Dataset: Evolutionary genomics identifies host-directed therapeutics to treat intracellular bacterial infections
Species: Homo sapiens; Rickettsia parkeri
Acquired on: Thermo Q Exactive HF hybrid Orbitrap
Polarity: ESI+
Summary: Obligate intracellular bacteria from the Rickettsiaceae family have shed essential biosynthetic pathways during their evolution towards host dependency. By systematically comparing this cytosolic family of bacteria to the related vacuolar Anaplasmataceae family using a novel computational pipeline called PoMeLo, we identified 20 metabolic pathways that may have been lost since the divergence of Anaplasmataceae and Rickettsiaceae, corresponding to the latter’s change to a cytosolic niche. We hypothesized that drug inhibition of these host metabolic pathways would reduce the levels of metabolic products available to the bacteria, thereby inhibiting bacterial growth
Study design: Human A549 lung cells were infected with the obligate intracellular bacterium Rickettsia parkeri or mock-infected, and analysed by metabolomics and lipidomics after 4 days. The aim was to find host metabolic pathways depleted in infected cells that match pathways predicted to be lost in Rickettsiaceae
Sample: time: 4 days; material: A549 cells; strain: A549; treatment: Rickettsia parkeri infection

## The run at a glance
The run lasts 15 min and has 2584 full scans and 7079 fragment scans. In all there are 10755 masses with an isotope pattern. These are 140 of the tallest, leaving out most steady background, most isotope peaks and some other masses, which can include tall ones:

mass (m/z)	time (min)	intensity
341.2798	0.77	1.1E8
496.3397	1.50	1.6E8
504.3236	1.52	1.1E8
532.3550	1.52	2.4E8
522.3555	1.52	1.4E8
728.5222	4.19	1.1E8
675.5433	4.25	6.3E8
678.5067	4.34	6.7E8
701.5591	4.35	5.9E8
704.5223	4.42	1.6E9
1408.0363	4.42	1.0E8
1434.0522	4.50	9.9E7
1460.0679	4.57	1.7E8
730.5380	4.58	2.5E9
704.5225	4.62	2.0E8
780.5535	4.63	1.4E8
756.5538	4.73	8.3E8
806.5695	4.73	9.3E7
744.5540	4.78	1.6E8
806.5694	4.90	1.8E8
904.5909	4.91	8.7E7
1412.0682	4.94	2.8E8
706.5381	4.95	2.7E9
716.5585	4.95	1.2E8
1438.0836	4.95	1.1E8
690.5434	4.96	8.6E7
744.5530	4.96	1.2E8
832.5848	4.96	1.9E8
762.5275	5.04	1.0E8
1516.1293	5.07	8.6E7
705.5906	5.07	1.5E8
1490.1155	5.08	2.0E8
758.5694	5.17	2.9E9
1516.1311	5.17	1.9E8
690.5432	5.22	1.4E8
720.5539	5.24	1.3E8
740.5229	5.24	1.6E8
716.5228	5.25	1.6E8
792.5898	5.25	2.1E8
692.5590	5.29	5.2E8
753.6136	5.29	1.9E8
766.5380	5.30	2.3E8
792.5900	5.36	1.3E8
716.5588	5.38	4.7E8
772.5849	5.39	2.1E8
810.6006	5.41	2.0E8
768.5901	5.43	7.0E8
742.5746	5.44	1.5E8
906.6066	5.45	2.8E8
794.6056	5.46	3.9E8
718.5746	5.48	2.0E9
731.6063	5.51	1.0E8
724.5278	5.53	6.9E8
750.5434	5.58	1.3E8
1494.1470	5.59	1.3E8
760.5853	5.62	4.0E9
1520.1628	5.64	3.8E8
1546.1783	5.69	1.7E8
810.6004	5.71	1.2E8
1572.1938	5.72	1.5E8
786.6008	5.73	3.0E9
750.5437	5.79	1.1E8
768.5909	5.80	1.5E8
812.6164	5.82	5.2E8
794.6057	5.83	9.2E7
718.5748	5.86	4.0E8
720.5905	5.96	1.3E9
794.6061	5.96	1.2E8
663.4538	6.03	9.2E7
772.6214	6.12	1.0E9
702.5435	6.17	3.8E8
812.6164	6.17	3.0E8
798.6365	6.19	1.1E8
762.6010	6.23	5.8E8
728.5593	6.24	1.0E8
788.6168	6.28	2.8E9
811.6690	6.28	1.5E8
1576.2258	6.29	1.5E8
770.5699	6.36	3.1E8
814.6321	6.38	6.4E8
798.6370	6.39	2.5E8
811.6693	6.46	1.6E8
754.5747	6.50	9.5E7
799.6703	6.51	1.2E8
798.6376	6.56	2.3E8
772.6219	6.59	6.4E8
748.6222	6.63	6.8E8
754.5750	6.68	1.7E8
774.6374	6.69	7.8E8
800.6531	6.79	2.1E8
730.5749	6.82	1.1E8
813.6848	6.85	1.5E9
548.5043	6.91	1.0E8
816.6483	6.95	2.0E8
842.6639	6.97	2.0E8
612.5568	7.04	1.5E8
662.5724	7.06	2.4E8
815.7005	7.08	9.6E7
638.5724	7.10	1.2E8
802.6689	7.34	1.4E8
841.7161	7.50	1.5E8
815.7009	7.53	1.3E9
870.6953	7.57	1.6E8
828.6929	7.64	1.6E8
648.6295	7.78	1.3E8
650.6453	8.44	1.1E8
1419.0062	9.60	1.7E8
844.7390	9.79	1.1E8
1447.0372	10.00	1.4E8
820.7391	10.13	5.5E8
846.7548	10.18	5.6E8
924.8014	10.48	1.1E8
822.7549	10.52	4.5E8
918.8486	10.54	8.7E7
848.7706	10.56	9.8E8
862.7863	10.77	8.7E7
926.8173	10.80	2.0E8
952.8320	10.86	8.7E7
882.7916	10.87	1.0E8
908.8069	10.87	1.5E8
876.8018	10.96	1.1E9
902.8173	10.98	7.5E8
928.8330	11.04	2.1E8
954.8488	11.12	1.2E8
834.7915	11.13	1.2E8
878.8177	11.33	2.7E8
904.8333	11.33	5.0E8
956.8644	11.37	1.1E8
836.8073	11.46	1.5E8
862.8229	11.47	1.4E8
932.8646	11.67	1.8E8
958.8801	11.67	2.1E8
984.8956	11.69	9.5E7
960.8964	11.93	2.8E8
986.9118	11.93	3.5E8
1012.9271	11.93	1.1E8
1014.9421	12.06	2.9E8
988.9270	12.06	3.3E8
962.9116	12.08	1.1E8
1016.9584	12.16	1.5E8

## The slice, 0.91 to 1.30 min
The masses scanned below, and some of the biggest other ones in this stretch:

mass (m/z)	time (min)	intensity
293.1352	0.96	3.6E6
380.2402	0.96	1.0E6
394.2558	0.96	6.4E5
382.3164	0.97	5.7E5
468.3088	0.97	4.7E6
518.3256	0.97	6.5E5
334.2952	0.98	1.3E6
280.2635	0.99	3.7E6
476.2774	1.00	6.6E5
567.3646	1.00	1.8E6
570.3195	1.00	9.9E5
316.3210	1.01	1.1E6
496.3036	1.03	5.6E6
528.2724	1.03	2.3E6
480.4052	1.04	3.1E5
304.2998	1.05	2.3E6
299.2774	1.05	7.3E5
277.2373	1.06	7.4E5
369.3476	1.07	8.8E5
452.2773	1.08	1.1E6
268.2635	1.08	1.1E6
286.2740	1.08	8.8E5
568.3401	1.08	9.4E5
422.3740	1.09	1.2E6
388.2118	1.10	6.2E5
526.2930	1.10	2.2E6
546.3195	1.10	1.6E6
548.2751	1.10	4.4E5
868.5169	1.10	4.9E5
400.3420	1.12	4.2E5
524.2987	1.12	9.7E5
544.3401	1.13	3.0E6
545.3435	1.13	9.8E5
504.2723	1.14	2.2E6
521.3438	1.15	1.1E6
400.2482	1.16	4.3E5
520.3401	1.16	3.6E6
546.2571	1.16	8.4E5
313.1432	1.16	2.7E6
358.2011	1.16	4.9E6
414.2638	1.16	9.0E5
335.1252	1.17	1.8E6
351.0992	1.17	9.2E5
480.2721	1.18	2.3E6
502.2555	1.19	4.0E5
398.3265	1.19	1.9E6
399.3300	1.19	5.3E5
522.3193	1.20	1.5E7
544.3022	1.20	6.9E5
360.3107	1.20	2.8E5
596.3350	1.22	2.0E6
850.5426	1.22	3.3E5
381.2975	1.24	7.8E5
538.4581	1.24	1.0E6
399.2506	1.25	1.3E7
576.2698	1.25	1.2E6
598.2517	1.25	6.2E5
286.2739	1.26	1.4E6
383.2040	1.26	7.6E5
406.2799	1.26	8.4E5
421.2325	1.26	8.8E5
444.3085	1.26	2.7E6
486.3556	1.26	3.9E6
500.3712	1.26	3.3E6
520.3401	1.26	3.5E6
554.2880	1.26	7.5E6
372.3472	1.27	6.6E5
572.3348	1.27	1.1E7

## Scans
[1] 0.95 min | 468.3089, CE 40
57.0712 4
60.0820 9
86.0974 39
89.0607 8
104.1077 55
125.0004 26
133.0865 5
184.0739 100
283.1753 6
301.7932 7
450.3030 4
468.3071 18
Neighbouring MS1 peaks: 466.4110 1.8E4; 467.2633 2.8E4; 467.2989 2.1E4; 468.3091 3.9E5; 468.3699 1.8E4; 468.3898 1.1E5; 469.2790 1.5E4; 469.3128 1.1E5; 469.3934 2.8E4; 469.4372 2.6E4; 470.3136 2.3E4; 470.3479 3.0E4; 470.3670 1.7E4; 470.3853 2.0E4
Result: Fragments are those of a lysophosphatidylcholine. Mass fits LPC 14:0, C22H46NO7P, as [M+H]+. Branching and the place of the chain on the backbone are not determined.
Peak formulas, by exact mass: 57.0712 C4H9+ | 60.0820 C3H10N+ | 86.0974 C5H12N+ | 89.0607 C4H9O2+ | 104.1077 C5H14NO+ | 125.0004 C2H6O4P+ | 133.0865 C6H13O3+ | 184.0739 C5H15NO4P+ | 468.3071 C22H47NO7P+ precursor

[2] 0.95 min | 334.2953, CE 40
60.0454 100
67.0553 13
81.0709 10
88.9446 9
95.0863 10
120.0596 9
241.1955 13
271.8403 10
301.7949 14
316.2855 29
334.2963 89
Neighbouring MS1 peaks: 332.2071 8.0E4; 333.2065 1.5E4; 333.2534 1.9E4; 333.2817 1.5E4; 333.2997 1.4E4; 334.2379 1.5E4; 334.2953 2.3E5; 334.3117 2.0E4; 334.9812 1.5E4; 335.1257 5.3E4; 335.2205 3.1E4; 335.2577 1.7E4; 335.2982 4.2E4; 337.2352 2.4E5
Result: Likely formula C18H39NO4 ([M+H]+, ion C18H40NO4+). (p = 0.96).
Peak formulas, by exact mass: 60.0454 C2H6NO+ | 67.0553 C5H7+ | 81.0709 C6H9+ | 95.0863 C7H11+ | 334.2963 C18H40NO4+ precursor

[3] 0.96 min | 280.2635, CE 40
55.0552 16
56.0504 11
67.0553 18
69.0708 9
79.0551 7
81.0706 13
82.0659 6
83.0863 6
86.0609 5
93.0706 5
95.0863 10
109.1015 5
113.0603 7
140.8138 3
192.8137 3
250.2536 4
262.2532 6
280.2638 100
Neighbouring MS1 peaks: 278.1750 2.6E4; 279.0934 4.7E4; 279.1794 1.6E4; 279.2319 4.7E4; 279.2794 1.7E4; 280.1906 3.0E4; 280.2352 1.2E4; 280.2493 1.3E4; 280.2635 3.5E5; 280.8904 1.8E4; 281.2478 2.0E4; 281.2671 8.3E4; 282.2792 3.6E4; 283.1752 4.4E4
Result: Composition C18H34NO+; not identified further. (p = 0.98).
Peak formulas, by exact mass: 55.0552 C4H7+ | 56.0504 C3H6N+ | 67.0553 C5H7+ | 69.0708 C5H9+ | 79.0551 C6H7+ | 81.0706 C6H9+ loss of C12H25NO | 82.0659 C5H8N+ loss of C13H26O | 83.0863 C6H11+ loss of C12H23NO | 86.0609 C4H8NO+ loss of C14H26 | 93.0706 C7H9+ loss of C11H25NO | 95.0863 C7H11+ loss of C11H23NO | 109.1015 C8H13+ loss of C10H21NO | 250.2536 C17H32N+ loss of CH2O | 280.2638 C18H34NO+ precursor

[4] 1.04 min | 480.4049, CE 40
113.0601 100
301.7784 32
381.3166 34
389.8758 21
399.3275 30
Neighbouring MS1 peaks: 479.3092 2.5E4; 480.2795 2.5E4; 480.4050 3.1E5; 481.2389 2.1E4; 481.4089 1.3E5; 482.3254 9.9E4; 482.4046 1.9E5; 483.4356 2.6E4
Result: Ion formula probably C29H54NO4+. (p = 0.87).
Peak formulas, by exact mass: 113.0601 C6H9O2+ | 381.3166 C27H41O+ | 399.3275 C27H43O2+

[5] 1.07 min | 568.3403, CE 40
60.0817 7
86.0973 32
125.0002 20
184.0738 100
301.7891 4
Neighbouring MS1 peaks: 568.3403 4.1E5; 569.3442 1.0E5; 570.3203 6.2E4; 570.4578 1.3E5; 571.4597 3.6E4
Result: A weak lead: LPC 22:6, C30H50NO7P, [M+H]+. (p = 0.55).
Peak formulas, by exact mass: 60.0817 C3H10N+ | 86.0973 C5H12N+ | 125.0002 C2H6O4P+ | 184.0738 C5H15NO4P+

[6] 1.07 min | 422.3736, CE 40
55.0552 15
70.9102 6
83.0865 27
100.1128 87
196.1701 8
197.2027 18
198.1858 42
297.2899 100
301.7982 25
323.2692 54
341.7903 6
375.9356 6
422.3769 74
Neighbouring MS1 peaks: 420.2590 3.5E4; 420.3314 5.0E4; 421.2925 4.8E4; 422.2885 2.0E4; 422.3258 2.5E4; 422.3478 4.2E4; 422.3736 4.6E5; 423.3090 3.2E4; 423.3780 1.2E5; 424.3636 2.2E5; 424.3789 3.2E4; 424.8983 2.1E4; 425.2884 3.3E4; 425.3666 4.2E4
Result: Likely formula C25H47N3O2 ([M+H]+, ion C25H48N3O2+). (p = 0.95).
Peak formulas, by exact mass: 55.0552 C4H7+ | 83.0865 C6H11+ | 100.1128 C6H14N+ | 196.1701 C12H22NO+ | 197.2027 C12H25N2+ | 198.1858 C12H24NO+ | 422.3769 C25H48N3O2+ precursor
Candidates for C25H47N3O2 [M+H]+, with the chance of each: O=C(CCCCCCCCCCCNC(=O)NC1CCCCC1)NC1CCCCC1 (in silico) 0.23 | not listed 0.77

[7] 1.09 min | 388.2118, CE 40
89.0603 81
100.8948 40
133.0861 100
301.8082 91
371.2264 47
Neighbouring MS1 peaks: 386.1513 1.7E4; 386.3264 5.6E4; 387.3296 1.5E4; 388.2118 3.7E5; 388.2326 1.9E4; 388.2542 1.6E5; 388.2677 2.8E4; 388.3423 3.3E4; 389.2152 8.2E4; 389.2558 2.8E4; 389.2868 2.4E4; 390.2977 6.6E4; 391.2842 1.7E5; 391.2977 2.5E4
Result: Ion formula probably C22H30NO5+. This scan alone may not settle the call. (p = 0.77).
Candidates for C22H29NO5 [M+H]+, with the chance of each: Trimebutine, CCC(COC(=O)c1cc(OC)c(OC)c(OC)c1)(c1ccccc1)N(C)C 0.11 | not listed 0.89

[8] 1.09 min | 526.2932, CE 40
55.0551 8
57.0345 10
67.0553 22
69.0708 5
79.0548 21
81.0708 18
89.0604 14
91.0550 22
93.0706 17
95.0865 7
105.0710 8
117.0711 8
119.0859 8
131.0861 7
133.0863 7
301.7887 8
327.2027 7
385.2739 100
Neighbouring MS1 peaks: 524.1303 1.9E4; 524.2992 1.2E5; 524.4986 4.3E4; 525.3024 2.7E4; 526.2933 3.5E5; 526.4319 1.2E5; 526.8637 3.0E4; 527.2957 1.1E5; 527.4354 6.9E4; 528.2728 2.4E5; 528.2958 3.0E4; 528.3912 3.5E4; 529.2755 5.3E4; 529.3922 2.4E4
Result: Lipid: LPE 22:6 (C27H44NO7P, [M+H]+).
Peak formulas, by exact mass: 55.0551 C4H7+ | 57.0345 C3H5O+ | 67.0553 C5H7+ | 69.0708 C5H9+ | 79.0548 C6H7+ | 81.0708 C6H9+ | 91.0550 C7H7+ | 93.0706 C7H9+ | 95.0865 C7H11+ | 105.0710 C8H9+ | 117.0711 C9H9+ | 119.0859 C9H11+ | 131.0861 C10H11+

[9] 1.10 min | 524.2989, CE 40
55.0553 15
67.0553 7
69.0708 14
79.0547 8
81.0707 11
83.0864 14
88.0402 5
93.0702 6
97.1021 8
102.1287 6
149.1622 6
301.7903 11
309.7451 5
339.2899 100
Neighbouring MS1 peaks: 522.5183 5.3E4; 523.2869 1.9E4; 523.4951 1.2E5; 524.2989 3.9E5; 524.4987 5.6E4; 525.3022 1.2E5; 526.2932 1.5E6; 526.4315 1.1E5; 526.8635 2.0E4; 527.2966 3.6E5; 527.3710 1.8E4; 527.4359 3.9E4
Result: Composition C24H47NO9P+; not identified further.

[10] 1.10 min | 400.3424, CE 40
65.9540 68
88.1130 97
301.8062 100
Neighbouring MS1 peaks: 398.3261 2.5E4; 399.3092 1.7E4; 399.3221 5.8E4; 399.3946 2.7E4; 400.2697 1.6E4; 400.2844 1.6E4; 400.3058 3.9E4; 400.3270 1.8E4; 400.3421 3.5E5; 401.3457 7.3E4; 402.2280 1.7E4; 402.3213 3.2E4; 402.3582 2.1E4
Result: Composition C23H46NO4+; not identified further. Some main peaks are unassigned, so the spectrum may be mixed.

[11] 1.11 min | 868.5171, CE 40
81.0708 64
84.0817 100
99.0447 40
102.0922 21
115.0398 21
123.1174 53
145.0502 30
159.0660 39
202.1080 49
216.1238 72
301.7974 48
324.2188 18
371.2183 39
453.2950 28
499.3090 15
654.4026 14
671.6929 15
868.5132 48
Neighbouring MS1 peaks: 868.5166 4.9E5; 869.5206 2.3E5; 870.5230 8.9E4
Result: Fragments with one fitting formula: 159.0660 C7H11O4+, 145.0502 C6H9O4+, 123.1174 C9H15+, 115.0398 C5H7O3+, 102.0922 C5H12NO+, 99.0447 C5H7O2+, 84.0817 C5H10N+, 81.0708 C6H9+.

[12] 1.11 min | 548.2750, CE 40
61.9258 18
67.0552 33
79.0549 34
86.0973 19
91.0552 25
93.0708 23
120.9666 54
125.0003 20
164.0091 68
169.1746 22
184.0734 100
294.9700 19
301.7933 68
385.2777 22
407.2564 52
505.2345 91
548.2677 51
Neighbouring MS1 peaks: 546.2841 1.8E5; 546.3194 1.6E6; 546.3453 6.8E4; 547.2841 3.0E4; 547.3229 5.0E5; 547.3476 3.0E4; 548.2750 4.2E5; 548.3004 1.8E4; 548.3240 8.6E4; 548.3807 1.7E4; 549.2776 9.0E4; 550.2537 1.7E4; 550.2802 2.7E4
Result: Elutes with scan 8, and together they fit one molecule, C27H44NO7P, as [M+H]+ there and [M+Na]+ here. Going by this scan only: Fragments with one fitting formula: 93.0708 C7H9+, 91.0552 C7H7+, 86.0973 C5H12N+, 79.0549 C6H7+.

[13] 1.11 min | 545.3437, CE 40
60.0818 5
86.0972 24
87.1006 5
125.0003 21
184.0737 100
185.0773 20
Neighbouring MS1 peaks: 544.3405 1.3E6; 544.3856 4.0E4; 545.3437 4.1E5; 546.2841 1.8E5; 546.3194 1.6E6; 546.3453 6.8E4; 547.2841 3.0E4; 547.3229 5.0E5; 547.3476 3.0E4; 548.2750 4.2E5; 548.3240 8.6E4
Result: A weak lead: LPC 20:4, C28H50NO7P, [M+H]+. The selected precursor is its M+1 isotope peak. (p = 0.61)

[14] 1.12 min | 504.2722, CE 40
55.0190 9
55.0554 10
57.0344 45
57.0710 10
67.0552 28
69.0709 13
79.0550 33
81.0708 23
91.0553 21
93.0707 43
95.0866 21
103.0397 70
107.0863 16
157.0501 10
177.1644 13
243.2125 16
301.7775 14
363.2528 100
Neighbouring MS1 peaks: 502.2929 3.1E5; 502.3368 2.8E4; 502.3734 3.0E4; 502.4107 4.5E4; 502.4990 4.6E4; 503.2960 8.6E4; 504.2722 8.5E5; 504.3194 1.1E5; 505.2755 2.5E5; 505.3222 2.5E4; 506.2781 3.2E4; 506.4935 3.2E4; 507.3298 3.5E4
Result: Composition C24H43NO8P+; not identified further. (p = 0.90). Likely class: Glycerophospholipids.
Peak formulas, by exact mass: 55.0190 C3H3O+ | 55.0554 C4H7+ | 57.0344 C3H5O+ | 57.0710 C4H9+ | 67.0552 C5H7+ | 69.0709 C5H9+ | 79.0550 C6H7+ | 81.0708 C6H9+ | 91.0553 C7H7+ | 93.0707 C7H9+ | 95.0866 C7H11+ | 103.0397 C4H7O3+ | 107.0863 C8H11+ | 157.0501 C7H9O4+ | 177.1644 C13H21+ | 243.2125 C18H27+

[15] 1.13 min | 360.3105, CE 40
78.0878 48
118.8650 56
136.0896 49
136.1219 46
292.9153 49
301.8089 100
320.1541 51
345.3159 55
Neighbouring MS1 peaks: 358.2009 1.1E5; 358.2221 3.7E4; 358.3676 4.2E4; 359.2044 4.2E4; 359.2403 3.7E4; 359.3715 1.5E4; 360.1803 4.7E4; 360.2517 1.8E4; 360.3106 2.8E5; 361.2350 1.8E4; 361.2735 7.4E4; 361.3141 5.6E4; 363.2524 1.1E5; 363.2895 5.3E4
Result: Ion formula probably C20H42NO4+. Another ion of the same compound would help confirm this. Some main peaks are unassigned, so the spectrum may be mixed.

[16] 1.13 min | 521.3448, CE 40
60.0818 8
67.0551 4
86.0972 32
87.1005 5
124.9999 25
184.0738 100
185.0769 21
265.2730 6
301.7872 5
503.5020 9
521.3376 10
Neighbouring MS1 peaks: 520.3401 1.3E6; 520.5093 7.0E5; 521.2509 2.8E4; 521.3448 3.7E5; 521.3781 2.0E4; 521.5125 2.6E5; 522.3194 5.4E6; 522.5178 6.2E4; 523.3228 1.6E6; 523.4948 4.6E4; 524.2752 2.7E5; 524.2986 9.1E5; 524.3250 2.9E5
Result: Likely the lipid LPC 18:2 (C26H51NO7P, [M]+). The selected precursor is its M+1 isotope peak. (p = 0.76)

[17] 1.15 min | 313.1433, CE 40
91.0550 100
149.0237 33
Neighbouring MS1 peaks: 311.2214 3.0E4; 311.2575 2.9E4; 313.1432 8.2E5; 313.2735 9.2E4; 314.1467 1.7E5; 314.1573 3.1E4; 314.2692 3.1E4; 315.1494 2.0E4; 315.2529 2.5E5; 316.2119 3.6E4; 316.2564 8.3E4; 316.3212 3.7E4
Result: [M+H]+ of C19H20O4: Benzyl butyl phthalate, CCCCOC(=O)c1ccccc1C(=O)OCc1ccccc1, or an isomer much like it. (p = 0.98). Likely class: Benzene and substituted derivatives.
Peak formulas, by exact mass: 91.0550 C7H7+ | 149.0237 C8H5O3+ loss of C11H16O
Candidates for C19H20O4 [M+H]+, with the chance of each: Benzyl butyl phthalate, CCCCOC(=O)c1ccccc1C(=O)OCc1ccccc1 0.43 | not listed 0.57

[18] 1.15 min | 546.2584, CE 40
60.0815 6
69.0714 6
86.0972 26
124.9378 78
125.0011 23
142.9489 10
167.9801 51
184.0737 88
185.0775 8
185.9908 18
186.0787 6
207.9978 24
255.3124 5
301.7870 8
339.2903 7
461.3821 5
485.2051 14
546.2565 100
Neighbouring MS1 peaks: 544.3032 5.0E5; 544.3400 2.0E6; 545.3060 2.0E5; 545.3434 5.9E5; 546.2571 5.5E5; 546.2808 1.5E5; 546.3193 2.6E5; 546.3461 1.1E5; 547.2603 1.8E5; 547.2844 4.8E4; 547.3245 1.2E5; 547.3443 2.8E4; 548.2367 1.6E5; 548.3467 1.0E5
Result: Fragments with one fitting formula: 86.0972 C5H12N+, 60.0815 C3H10N+.

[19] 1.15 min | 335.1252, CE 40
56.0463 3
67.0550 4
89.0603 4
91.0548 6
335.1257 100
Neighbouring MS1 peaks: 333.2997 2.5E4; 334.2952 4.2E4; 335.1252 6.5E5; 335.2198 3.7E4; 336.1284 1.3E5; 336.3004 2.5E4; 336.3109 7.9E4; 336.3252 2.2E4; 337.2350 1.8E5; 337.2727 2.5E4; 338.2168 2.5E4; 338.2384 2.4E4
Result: Appears at about the same time as scan 17, and together they fit one molecule, C19H20O4, as [M+H]+ there and [M+Na]+ here. So this ion is probably C19H20NaO4+.
Peak formulas, by exact mass: 67.0550 C5H7+ | 91.0548 C7H7+ | 335.1257 C19H20NaO4+ precursor
Candidates for C19H20O4 [M+Na]+, with the chance of each: Benzyl butyl phthalate, CCCCOC(=O)c1ccccc1C(=O)OCc1ccccc1 0.34 | not listed 0.66

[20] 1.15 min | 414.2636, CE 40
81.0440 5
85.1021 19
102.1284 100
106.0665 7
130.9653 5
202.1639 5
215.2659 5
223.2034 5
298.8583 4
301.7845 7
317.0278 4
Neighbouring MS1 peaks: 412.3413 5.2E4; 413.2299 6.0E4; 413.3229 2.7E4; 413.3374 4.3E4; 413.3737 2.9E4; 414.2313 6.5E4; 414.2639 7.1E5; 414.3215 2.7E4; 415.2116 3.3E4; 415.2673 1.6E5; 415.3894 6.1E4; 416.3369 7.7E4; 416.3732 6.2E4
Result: Fragments with one fitting formula: 102.1284 C6H16N+, 85.1021 C6H13+.

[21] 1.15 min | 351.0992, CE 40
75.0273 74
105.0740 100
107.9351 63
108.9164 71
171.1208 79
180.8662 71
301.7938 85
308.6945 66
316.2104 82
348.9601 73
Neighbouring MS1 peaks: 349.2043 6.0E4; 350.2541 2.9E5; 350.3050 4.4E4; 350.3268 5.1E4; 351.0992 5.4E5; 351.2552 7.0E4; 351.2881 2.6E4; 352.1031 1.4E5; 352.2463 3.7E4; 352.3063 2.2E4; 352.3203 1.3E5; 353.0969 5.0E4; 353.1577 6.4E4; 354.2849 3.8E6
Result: Appears at about the same time as scan 17, and together they fit one molecule, C19H20O4, as [M+H]+ there and [M+K]+ here. The ion is then C19H20KO4+.

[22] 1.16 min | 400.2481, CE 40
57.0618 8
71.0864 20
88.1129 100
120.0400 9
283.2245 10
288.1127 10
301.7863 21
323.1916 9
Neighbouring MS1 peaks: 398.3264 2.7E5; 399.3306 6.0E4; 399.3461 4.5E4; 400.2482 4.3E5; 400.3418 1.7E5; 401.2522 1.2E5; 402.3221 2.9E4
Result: Ranked ion formulas (unconfirmed): C24H34NO4+ 0.71. If C24H34NO4+: fragments: 88.1129 C5H14N+, 71.0864 C5H11+.

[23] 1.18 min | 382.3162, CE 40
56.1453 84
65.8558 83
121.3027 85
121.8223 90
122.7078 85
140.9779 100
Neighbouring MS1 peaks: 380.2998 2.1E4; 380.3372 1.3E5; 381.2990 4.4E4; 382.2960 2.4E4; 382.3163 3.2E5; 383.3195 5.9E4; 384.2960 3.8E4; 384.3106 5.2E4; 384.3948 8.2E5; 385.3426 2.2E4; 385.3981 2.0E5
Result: Composition C19H44NO6+; not identified further. This scan alone may not settle the call. Some main peaks are unassigned, so the spectrum may be mixed.

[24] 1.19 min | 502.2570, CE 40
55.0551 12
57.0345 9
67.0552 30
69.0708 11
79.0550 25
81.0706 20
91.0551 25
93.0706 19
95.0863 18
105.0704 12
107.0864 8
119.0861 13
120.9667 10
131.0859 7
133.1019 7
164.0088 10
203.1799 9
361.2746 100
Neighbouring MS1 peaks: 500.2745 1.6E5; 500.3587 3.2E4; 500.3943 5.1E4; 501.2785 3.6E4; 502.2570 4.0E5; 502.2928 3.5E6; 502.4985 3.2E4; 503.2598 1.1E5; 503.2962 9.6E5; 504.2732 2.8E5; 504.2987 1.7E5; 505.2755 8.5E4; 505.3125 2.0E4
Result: Fragments with one fitting formula: 133.1019 C10H13+, 131.0859 C10H11+, 119.0861 C9H11+, 107.0864 C8H11+, 105.0704 C8H9+, 95.0863 C7H11+, 93.0706 C7H9+, 91.0551 C7H7+, 81.0706 C6H9+, 79.0550 C6H7+, 69.0708 C5H9+, 67.0552 C5H7+. The spectrum may be mixed.

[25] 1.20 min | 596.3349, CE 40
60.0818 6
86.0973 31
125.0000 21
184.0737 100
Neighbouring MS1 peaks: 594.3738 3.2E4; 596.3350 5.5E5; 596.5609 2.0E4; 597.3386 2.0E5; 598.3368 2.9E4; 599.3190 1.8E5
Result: Fragments with one fitting formula: 86.0973 C5H12N+. Ranked ion formulas (unconfirmed): C36H47NNaO5+ 0.10.

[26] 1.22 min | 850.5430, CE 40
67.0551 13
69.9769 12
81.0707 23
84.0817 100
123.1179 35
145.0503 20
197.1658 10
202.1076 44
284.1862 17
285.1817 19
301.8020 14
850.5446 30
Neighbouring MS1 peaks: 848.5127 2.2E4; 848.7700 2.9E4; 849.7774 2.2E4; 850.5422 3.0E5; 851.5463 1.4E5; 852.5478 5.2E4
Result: Fragments with one fitting formula: 145.0503 C6H9O4+, 123.1179 C9H15+, 84.0817 C5H10N+, 81.0707 C6H9+, 67.0551 C5H7+.

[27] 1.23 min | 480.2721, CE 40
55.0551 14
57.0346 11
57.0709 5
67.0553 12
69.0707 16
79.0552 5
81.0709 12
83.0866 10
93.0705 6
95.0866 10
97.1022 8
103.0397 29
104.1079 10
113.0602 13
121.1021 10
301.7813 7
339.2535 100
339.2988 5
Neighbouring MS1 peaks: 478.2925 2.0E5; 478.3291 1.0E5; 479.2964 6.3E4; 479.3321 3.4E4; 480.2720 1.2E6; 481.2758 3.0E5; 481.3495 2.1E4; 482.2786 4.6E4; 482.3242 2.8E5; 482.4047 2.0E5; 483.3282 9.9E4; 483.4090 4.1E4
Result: Composition C22H43NO8P+; not identified further. (p = 0.97). Likely class: Glycerophospholipids.
Peak formulas, by exact mass: 55.0551 C4H7+ | 57.0346 C3H5O+ | 57.0709 C4H9+ | 67.0553 C5H7+ | 69.0707 C5H9+ | 79.0552 C6H7+ | 81.0709 C6H9+ | 83.0866 C6H11+ | 93.0705 C7H9+ | 95.0866 C7H11+ | 97.1022 C7H13+ | 103.0397 C4H7O3+ | 104.1079 C5H14NO+ | 113.0602 C6H9O2+ | 121.1021 C9H13+

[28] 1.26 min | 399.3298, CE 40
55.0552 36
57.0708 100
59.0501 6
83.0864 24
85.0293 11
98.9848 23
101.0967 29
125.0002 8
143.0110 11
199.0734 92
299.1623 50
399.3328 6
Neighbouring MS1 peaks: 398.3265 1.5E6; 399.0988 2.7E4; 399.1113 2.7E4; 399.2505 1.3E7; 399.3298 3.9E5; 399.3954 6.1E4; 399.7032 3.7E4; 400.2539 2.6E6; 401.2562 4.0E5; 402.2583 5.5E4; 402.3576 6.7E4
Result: Composition C23H44NO4+; not identified further. (p = 0.98) Likely class: Fatty Acyls. The selected precursor is its M+1 isotope peak. The spectrum may be mixed.

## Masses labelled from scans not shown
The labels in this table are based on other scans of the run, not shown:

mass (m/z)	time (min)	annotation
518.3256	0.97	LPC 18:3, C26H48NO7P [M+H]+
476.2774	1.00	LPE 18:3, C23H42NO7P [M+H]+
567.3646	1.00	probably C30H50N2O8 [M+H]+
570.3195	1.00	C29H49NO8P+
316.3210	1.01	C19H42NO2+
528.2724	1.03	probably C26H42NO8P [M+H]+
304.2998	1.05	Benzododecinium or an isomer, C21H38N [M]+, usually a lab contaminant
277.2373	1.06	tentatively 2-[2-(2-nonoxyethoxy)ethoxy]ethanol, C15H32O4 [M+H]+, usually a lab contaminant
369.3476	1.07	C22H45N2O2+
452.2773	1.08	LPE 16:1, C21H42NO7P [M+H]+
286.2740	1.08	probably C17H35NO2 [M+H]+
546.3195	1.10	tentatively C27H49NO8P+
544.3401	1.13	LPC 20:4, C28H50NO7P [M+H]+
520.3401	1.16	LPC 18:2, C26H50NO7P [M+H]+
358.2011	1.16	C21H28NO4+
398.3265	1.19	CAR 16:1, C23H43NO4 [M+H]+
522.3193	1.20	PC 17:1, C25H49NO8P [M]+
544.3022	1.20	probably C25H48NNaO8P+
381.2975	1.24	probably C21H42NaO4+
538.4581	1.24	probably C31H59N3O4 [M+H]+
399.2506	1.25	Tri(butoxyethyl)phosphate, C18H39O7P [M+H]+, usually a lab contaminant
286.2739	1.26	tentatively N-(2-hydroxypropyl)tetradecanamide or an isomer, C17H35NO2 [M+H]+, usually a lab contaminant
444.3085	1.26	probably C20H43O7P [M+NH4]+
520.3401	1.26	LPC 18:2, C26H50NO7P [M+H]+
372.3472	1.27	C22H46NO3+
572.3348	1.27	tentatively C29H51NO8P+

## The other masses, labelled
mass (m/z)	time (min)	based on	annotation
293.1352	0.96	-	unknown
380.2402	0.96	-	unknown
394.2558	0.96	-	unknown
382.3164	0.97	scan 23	probably C19H44NO6+ (the spectrum may be mixed)
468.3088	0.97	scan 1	LPC 14:0, C22H46NO7P [M+H]+
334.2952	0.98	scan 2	probably C18H39NO4 [M+H]+
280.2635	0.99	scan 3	C18H34NO+
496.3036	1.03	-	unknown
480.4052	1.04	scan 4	tentatively C29H54NO4+
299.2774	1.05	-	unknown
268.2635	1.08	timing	probably [M+H-H2O]+ of the molecule that gives 286.2740 (C17H35NO2)
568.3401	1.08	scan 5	tentatively LPC 22:6, C30H50NO7P [M+H]+
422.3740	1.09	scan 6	probably C25H47N3O2 [M+H]+
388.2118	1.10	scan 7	tentatively C22H30NO5+
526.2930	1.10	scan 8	LPE 22:6, C27H44NO7P [M+H]+
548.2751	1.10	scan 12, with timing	probably [M+Na]+ of the molecule that gives 526.2930 (LPE 22:6)
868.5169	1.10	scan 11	unknown
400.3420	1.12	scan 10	probably C23H46NO4+ (the spectrum may be mixed)
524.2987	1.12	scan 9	probably C24H47NO9P+
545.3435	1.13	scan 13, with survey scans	probably an isotope peak of 544.3401
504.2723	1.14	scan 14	C24H43NO8P+
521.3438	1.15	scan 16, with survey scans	probably an isotope peak of 520.3401
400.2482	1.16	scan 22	unknown
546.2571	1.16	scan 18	unknown
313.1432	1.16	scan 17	Benzyl butyl phthalate or an isomer, C19H20O4 [M+H]+, usually a lab contaminant
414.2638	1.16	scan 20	unknown
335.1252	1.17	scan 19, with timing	probably [M+Na]+ of the molecule that gives 313.1432 (Benzyl butyl phthalate or an isomer), usually a lab contaminant
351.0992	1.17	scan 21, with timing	probably [M+K]+ of the molecule that gives 313.1432 (Benzyl butyl phthalate or an isomer), usually a lab contaminant
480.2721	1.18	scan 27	C22H43NO8P+
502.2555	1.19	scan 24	unknown
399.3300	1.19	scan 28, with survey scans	probably an isotope peak of 398.3265
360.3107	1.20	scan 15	tentatively C20H42NO4+ (the spectrum may be mixed)
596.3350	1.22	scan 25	unknown
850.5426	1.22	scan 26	unknown
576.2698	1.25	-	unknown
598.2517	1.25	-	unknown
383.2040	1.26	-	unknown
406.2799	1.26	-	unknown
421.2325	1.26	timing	probably [M+Na]+ of the molecule that gives 399.2506 (Tri(butoxyethyl)phosphate), usually a lab contaminant
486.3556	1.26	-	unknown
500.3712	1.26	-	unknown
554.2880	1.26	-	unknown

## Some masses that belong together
- At 1.08 min, 2 masses probably come from one molecule, C17H35NO2: 286.2740 [M+H]+ and 268.2635 [M+H-H2O]+.
- At 1.10 min, 2 masses probably come from one molecule, LPE 22:6 (C27H44NO7P): 526.2930 [M+H]+ and 548.2751 [M+Na]+.
- At 1.16 min, 3 masses probably come from one molecule, Benzyl butyl phthalate or an isomer (C19H20O4), usually a lab contaminant: 313.1432 [M+H]+, 335.1252 [M+Na]+ and 351.0992 [M+K]+.
- At 1.25 min, 2 masses probably come from one molecule, Tri(butoxyethyl)phosphate (C18H39O7P), usually a lab contaminant: 399.2506 [M+H]+ and 421.2325 [M+Na]+.